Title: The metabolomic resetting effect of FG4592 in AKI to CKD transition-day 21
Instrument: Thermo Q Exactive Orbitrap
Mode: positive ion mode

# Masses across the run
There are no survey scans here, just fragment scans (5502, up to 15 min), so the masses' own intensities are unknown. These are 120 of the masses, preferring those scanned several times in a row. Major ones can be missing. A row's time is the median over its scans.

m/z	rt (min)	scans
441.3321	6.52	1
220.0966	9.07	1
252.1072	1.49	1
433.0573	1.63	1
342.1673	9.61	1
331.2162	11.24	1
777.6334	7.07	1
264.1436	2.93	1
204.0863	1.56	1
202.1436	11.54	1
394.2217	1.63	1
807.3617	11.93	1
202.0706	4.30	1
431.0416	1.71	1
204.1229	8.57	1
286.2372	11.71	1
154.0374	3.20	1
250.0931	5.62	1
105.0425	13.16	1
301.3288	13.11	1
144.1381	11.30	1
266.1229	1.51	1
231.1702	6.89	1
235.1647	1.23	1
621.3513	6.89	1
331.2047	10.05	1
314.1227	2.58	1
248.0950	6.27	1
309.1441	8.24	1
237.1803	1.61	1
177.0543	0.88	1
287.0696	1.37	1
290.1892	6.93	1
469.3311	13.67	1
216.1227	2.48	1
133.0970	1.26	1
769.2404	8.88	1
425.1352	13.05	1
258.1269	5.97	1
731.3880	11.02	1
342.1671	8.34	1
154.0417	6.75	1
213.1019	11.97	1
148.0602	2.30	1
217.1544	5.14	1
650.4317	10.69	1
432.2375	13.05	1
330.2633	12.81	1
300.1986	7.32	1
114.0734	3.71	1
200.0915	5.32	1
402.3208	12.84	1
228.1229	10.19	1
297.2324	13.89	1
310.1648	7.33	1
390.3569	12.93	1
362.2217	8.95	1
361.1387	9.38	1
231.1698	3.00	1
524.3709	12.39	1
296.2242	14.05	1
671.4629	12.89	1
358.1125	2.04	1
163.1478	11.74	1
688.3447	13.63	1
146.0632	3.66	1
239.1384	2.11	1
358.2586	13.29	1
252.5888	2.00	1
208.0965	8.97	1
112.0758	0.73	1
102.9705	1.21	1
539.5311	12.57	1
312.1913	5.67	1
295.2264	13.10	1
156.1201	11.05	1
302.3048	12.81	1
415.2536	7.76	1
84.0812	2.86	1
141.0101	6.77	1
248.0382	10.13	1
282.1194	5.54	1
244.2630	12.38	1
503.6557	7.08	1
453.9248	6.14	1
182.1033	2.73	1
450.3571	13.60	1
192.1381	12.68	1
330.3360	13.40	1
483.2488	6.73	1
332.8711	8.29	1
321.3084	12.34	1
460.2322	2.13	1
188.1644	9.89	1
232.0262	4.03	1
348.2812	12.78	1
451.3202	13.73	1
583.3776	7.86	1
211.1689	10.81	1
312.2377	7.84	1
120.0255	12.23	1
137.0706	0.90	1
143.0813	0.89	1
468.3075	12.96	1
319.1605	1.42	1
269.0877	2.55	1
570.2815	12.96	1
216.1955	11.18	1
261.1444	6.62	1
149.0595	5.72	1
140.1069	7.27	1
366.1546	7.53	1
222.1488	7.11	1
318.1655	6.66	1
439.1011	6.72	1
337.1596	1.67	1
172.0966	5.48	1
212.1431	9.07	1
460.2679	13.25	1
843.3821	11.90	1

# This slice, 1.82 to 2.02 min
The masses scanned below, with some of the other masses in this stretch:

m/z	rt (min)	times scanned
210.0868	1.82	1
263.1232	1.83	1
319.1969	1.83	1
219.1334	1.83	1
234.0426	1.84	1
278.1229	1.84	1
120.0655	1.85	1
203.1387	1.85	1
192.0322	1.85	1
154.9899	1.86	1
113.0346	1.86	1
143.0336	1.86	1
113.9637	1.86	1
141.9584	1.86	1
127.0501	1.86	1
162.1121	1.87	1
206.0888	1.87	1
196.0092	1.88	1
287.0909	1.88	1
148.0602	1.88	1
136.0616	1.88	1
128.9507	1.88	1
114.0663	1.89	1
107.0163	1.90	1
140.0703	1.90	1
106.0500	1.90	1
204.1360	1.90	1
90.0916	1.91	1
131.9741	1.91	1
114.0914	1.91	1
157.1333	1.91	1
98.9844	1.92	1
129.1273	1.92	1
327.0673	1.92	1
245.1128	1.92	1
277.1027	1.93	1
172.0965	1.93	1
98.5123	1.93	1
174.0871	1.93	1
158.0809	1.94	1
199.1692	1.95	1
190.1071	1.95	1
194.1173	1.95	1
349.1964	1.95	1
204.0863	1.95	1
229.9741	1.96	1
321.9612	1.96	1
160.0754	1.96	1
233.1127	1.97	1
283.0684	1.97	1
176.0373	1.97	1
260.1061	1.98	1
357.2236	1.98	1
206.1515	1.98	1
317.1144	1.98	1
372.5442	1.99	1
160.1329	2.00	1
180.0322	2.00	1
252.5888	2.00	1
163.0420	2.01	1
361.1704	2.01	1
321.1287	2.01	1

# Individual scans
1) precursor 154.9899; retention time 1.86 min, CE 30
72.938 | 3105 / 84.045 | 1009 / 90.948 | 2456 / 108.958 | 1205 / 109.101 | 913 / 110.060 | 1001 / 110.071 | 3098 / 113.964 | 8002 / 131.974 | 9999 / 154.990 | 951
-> Likely iron adduct ion: FeC4H7N2O+.

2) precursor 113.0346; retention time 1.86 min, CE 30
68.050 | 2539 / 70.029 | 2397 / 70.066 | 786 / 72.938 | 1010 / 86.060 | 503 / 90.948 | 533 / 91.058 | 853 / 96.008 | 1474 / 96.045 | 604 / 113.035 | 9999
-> The ion is C4H5N2O2+.

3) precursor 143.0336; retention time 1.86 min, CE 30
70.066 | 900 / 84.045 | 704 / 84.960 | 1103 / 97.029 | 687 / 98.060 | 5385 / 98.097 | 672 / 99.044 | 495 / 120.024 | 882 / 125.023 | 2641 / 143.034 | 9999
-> Losses from the precursor: H2O to 125.023, CH2O2 to 97.029. Fragments with one fitting formula: 125.023 C6H5O3+, 99.044 C5H7O2+, 97.029 C5H5O2+.

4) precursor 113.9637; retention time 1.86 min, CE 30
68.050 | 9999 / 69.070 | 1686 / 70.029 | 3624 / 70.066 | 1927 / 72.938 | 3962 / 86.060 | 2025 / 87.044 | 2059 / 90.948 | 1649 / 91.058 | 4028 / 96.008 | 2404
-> No confident match or formula. The spectrum may be mixed.

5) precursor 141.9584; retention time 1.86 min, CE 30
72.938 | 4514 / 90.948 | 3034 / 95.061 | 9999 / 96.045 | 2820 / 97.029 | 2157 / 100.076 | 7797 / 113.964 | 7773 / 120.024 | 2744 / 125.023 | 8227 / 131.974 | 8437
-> Losses from the precursor: CO to 113.964.

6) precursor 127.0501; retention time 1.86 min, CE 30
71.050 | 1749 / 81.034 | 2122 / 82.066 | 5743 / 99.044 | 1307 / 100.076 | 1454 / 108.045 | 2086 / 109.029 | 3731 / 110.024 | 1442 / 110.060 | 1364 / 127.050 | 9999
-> Ion C5H7N2O2+, likely [M+H]+ of C5H6N2O2; structure open. The spectrum may be mixed.

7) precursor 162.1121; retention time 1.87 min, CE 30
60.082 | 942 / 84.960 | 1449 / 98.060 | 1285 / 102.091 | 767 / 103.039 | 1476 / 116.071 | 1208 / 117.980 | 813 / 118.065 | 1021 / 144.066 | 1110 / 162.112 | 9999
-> Best ion formula, uncertain: C7H16NO3+. The spectrum may be mixed.

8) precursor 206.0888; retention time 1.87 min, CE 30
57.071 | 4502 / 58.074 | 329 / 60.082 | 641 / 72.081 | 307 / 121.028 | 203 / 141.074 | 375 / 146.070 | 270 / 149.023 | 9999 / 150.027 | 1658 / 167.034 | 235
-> Ion C12H13O3+, likely [M+H-H2O]+ of C12H14O4; structure open. The selected precursor is its M+1 isotope peak.

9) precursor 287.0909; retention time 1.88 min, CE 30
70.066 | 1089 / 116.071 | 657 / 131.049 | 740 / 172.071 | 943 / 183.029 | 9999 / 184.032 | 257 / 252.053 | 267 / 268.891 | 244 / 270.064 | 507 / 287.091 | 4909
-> Fragments with one fitting formula: 172.071 C6H10N3O3+, 116.071 C5H10NO2+, 70.066 C4H8N+.

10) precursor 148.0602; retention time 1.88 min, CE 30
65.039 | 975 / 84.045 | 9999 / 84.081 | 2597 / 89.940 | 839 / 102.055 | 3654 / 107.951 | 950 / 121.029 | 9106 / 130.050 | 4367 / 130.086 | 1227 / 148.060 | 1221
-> Likely glutamic acid, NC(CCC(=O)O)C(=O)O (C5H9NO4, [M+H]+). Class: Carboxylic acids and derivatives. This scan alone may not settle the call.
Possible structures for C5H9NO4 [M+H]+ (probability): 0.83 glutamic acid, NC(CCC(=O)O)C(=O)O | 0.17 none of these
Fragment ions: 84.045 = C4H6NO+ | 102.055 = C4H8NO2+ | 130.050 = C5H8NO3+ | 148.060 = C5H10NO4+ precursor

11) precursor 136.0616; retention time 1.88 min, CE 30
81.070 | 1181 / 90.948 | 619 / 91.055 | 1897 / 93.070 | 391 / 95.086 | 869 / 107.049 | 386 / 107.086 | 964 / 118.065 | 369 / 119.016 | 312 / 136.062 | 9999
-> Best ion formula, uncertain: C5H6N5+. The spectrum may be mixed.

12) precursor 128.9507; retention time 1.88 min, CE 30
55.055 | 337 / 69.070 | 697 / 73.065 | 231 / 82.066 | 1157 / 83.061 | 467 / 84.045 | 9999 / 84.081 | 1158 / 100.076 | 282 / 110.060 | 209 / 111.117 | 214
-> Not annotated. The spectrum may be mixed.

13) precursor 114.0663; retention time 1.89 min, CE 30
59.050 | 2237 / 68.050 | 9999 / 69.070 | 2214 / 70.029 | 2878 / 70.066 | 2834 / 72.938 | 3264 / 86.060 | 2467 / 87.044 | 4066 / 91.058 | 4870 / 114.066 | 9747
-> Best ion formula, uncertain: C4H8N3O+. This spectrum alone may not be enough to confirm it. The spectrum may be mixed.

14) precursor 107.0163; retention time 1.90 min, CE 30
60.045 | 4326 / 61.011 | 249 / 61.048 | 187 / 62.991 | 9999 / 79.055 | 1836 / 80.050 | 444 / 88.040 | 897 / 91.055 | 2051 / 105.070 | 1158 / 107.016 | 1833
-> Unknown.

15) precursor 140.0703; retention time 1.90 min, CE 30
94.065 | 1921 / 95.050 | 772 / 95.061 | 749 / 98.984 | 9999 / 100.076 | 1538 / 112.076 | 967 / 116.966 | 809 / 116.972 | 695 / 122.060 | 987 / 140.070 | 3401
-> Ion C7H10NO2+, likely [M+H]+ of C7H9NO2; structure open. Some main peaks are unassigned, so the spectrum may be mixed. The spectrum may be mixed.

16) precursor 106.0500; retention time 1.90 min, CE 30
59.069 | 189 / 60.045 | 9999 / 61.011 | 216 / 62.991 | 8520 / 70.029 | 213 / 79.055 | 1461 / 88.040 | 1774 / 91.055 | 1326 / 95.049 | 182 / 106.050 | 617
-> Likely SERINE, NC(CO)C(=O)O (C3H7NO3, [M+H]+). Class: Carboxylic acids and derivatives.
Possible structures for C3H7NO3 [M+H]+ (probability): 0.81 SERINE, NC(CO)C(=O)O | 0.19 none of these
Fragment ions: 60.045 = C2H6NO+ | 88.040 = C3H6NO2+ | 106.050 = C3H8NO3+ precursor

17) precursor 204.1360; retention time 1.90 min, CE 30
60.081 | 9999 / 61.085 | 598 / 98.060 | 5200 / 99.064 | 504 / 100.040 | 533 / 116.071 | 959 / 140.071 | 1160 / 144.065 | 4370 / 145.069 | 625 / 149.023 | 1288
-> Fragments with one fitting formula: 144.065 C6H10NO3+, 116.071 C5H10NO2+, 100.040 C4H6NO2+, 98.060 C5H8NO+, 60.081 C3H10N+. The spectrum may be mixed.

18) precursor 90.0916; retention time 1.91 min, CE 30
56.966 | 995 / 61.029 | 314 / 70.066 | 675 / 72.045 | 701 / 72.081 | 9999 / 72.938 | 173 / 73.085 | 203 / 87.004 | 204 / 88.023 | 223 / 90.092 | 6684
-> Tentatively Dimethylethanolamine, CN(C)CCO (C4H11NO, [M+H]+). Class: Organonitrogen compounds. The spectrum may be mixed.
Possible structures for C4H11NO [M+H]+ (probability): 0.57 Dimethylethanolamine, CN(C)CCO | 0.43 none of these
Fragment ions: 72.081 = C4H10N+ | 90.092 = C4H12NO+ precursor

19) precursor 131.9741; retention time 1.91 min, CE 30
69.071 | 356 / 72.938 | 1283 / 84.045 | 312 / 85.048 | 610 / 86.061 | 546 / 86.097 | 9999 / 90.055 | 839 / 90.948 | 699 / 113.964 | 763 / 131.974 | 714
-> Likely iron adduct ion: FeC2H6NO2+. The spectrum may be mixed.

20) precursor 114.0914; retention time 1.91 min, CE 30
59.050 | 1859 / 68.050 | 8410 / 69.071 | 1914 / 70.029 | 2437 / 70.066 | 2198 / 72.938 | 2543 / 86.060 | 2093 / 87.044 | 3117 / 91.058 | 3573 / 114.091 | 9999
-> Ion C6H12NO+, likely [M+H]+ of C6H11NO; structure open. The spectrum may be mixed.
Possible structures (probability): 0.25 Caprolactam, OC1=NCCCCC1 as [M+H]+ | 0.04 Aminocaproic acid, NCCCCCC(=O)O as [M+H-H2O]+ | 0.71 none of these
Fragment ions: 59.050 = C3H7O+ | 68.050 = C4H6N+ | 69.071 = C5H9+ | 70.029 = C3H4NO+ | 70.066 = C4H8N+ | 86.060 = C4H8NO+ | 114.091 = C6H12NO+ precursor

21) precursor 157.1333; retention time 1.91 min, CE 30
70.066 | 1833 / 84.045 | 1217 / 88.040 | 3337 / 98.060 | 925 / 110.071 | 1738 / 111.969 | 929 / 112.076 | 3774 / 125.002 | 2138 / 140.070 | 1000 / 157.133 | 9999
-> Best ion formula, uncertain: C8H17N2O+.

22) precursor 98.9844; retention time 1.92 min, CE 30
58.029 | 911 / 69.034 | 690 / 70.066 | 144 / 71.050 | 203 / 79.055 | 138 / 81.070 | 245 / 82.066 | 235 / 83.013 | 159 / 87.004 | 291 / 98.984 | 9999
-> Not annotated.

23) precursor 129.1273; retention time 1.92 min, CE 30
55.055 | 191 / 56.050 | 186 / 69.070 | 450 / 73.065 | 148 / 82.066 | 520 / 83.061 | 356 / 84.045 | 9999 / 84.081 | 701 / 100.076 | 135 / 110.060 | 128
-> Best ion formula, uncertain: C8H17O+. Some main peaks are unassigned, so the spectrum may be mixed. The spectrum may be mixed.

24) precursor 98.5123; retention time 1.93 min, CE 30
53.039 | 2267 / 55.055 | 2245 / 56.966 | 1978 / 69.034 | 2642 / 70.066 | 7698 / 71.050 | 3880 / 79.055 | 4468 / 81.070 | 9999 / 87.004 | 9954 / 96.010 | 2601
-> Not annotated. The spectrum may be mixed.

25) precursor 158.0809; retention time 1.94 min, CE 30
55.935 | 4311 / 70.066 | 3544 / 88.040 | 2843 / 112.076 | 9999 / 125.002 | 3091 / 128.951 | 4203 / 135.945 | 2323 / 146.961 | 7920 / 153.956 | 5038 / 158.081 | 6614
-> The ion is C7H12NO3+. This ion alone may not settle the call. The spectrum may be mixed.

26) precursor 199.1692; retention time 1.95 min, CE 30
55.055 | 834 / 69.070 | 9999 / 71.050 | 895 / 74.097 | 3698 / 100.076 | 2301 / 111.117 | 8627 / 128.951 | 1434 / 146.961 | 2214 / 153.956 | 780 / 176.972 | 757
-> The ion is C12H23O2+. This scan alone may not settle the call.
Fragment ions: 55.055 = C4H7+ | 69.070 = C5H9+ | 71.050 = C4H7O+ | 111.117 = C8H15+

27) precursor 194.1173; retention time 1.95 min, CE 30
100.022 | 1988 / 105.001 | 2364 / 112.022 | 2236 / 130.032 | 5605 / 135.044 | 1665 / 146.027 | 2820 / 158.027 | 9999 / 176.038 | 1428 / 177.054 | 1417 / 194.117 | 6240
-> The ion is C11H16NO2+. This scan alone may not settle the call. Some main peaks are unassigned, so the spectrum may be mixed. The spectrum may be mixed.

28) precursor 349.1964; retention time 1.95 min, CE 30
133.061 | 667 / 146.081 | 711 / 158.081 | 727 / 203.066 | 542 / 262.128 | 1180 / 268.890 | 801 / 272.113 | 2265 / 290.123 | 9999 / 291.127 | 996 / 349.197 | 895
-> Formula candidates: C15H29N2O7+ 0.46. Losses from the precursor: C3H9N to 290.123. Fragments with one fitting formula: 146.081 C6H12NO3+.

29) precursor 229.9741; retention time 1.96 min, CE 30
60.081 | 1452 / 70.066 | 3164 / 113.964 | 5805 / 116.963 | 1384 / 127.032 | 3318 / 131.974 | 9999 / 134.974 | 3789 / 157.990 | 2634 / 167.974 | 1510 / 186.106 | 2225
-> Likely inorganic or metal-containing ion.

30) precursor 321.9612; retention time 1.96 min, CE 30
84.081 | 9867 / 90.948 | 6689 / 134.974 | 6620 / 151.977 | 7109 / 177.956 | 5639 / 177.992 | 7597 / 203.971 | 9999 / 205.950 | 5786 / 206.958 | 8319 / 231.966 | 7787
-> Likely inorganic or metal-containing ion.

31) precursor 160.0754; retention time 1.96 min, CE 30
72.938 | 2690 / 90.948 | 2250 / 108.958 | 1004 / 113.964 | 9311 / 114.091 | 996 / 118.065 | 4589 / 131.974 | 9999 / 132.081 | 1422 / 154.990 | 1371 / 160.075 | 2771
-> Best ion formula, uncertain: C10H10NO+. This spectrum alone may not be enough to confirm it. Some main peaks are unassigned, so the spectrum may be mixed. The spectrum may be mixed.

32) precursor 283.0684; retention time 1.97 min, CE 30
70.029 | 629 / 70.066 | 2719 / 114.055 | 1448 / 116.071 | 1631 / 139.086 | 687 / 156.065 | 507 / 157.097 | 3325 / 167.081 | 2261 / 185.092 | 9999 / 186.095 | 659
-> [M+H]+ of C8H15N2O7P; probably NC(COP(=O)(O)O)C(=O)N1CCCC1C(=O)O or a near isomer. Class: Carboxylic acids and derivatives.
Fragment ions: 70.029 = C3H4NO+ | 70.066 = C4H8N+ | 114.055 = C5H8NO2+ | 116.071 = C5H10NO2+ | 139.086 = C7H11N2O+ | 156.065 = C7H10NO3+ | 157.097 = C7H13N2O2+ | 185.092 = C8H13N2O3+

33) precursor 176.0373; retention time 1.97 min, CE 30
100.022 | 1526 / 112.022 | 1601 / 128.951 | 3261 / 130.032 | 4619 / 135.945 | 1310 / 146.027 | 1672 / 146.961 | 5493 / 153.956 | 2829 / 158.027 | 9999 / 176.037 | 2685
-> Best ion formula, uncertain: C6H10NO3S+.
Possible structures for C6H9NO3S [M+H]+ (probability): 0.22 O=C(O)C1CSC(CCO)=N1 | 0.78 none of these
Fragment ions: 100.022 = C4H6NS+ | 112.022 = C5H6NS+ | 130.032 = C5H8NOS+ | 146.027 = C5H8NO2S+ | 158.027 = C6H8NO2S+ | 176.037 = C6H10NO3S+ precursor

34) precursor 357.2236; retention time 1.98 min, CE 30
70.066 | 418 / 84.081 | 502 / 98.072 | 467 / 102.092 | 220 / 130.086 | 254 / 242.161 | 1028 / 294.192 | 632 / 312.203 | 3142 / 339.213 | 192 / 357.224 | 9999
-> Ion C15H29N6O4+, likely [M+H]+ of C15H28N6O4; structure open. Class: Carboxylic acids and derivatives.
Possible structures for C15H28N6O4 [M+H]+ (probability): 0.45 CC1NC(=NCCCC(N)C(=O)O)NC1=NCCCCC(N)C(=O)O | 0.55 none of these
Fragment ions: 70.066 = C4H8N+ | 84.081 = C5H10N+ | 98.072 = C4H8N3+ | 102.092 = C5H12NO+ | 130.086 = C6H12NO2+ | 242.161 = C10H20N5O2+ | 294.192 = C14H24N5O2+ | 312.203 = C14H26N5O3+ | 357.224 = C15H29N6O4+ precursor

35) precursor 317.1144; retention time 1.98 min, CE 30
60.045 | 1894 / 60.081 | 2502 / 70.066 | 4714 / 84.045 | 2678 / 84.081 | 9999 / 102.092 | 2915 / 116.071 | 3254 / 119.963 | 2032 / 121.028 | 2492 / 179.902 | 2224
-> Fragments with one fitting formula: 116.071 C5H10NO2+, 102.092 C5H12NO+, 84.081 C5H10N+, 84.045 C4H6NO+, 70.066 C4H8N+, 60.081 C3H10N+, 60.045 C2H6NO+. Commonly read as 84.081 (lysine or pipecolate immonium), 84.045 (glutamate or glutamine fragment), 70.066 (proline immonium), though other structures fit.

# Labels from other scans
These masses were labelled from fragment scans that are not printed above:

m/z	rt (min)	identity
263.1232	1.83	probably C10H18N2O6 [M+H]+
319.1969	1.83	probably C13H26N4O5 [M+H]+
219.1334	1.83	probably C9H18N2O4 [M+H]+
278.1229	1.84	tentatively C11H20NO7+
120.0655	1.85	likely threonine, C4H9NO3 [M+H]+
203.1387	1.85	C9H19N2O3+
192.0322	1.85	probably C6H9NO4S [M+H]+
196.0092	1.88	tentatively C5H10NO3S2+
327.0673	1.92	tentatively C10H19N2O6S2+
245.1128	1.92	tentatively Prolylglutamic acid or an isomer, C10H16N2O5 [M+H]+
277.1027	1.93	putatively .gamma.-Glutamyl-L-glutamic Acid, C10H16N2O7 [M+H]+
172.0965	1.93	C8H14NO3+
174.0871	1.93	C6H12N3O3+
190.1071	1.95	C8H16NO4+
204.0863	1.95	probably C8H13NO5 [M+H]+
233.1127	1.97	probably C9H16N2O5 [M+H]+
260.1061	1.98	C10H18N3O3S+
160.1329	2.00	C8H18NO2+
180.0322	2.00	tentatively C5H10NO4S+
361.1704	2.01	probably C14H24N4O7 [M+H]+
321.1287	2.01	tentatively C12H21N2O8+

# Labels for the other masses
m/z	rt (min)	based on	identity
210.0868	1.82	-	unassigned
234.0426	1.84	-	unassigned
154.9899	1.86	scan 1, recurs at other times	probably an iron adduct ion (perhaps background, or a peak's tail)
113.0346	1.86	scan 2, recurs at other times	probably C4H5N2O2+ (perhaps background, or a peak's tail)
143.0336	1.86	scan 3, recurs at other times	unassigned (perhaps background, or a peak's tail)
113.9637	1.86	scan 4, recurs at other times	unassigned (perhaps background, or a peak's tail)
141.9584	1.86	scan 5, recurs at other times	unassigned (perhaps background, or a peak's tail)
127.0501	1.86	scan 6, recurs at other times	probably C5H6N2O2 [M+H]+ (the spectrum may be mixed) (perhaps background, or a peak's tail)
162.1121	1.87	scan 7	tentatively C7H16NO3+ (the spectrum may be mixed)
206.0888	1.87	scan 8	perhaps an isotope peak of C12H13O3+
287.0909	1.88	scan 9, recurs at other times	unassigned (perhaps background, or a peak's tail)
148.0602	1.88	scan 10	likely glutamic acid, C5H9NO4 [M+H]+
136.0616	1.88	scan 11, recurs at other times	tentatively C5H6N5+ (the spectrum may be mixed) (perhaps background, or a peak's tail)
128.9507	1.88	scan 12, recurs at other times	unassigned (perhaps background, or a peak's tail)
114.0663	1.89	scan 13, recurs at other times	tentatively C4H8N3O+ (the spectrum may be mixed) (perhaps background, or a peak's tail)
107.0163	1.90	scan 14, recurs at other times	unassigned (perhaps background, or a peak's tail)
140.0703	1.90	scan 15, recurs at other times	probably C7H9NO2 [M+H]+ (the spectrum may be mixed) (perhaps background, or a peak's tail)
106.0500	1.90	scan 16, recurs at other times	likely SERINE, C3H7NO3 [M+H]+ (perhaps background, or a peak's tail)
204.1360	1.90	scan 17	unassigned
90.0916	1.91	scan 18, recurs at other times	tentatively Dimethylethanolamine, C4H11NO [M+H]+ (the spectrum may be mixed) (perhaps background, or a peak's tail)
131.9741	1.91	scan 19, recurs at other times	probably an iron adduct ion (perhaps background, or a peak's tail)
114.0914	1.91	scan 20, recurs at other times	probably C6H11NO [M+H]+ (the spectrum may be mixed) (perhaps background, or a peak's tail)
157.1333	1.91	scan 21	tentatively C8H17N2O+
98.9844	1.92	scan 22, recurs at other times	unassigned (perhaps background, or a peak's tail)
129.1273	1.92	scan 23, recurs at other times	tentatively C8H17O+ (the spectrum may be mixed) (perhaps background, or a peak's tail)
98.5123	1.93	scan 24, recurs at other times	unassigned (perhaps background, or a peak's tail)
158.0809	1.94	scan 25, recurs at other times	probably C7H12NO3+ (the spectrum may be mixed) (perhaps background, or a peak's tail)
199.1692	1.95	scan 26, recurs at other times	probably C12H23O2+ (perhaps background, or a peak's tail)
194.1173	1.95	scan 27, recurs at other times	probably C11H16NO2+ (the spectrum may be mixed) (perhaps background, or a peak's tail)
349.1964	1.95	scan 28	unassigned
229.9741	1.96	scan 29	probably an inorganic or metal-containing ion
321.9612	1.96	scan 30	probably an inorganic or metal-containing ion
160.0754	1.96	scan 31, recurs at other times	tentatively C10H10NO+ (the spectrum may be mixed) (perhaps background, or a peak's tail)
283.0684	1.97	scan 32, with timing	likely NC(COP(=O)(O)O)C(=O)N1CCCC1C(=O)O or an isomer, C8H15N2O7P [M+H]+, though it may just be [M+K]+ of the molecule that gives 245.1128 (tentatively Prolylglutamic acid or an isomer)
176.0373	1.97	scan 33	tentatively C6H10NO3S+
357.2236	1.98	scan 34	probably C15H28N6O4 [M+H]+
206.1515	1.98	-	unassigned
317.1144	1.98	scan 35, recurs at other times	unassigned (perhaps background, or a peak's tail)
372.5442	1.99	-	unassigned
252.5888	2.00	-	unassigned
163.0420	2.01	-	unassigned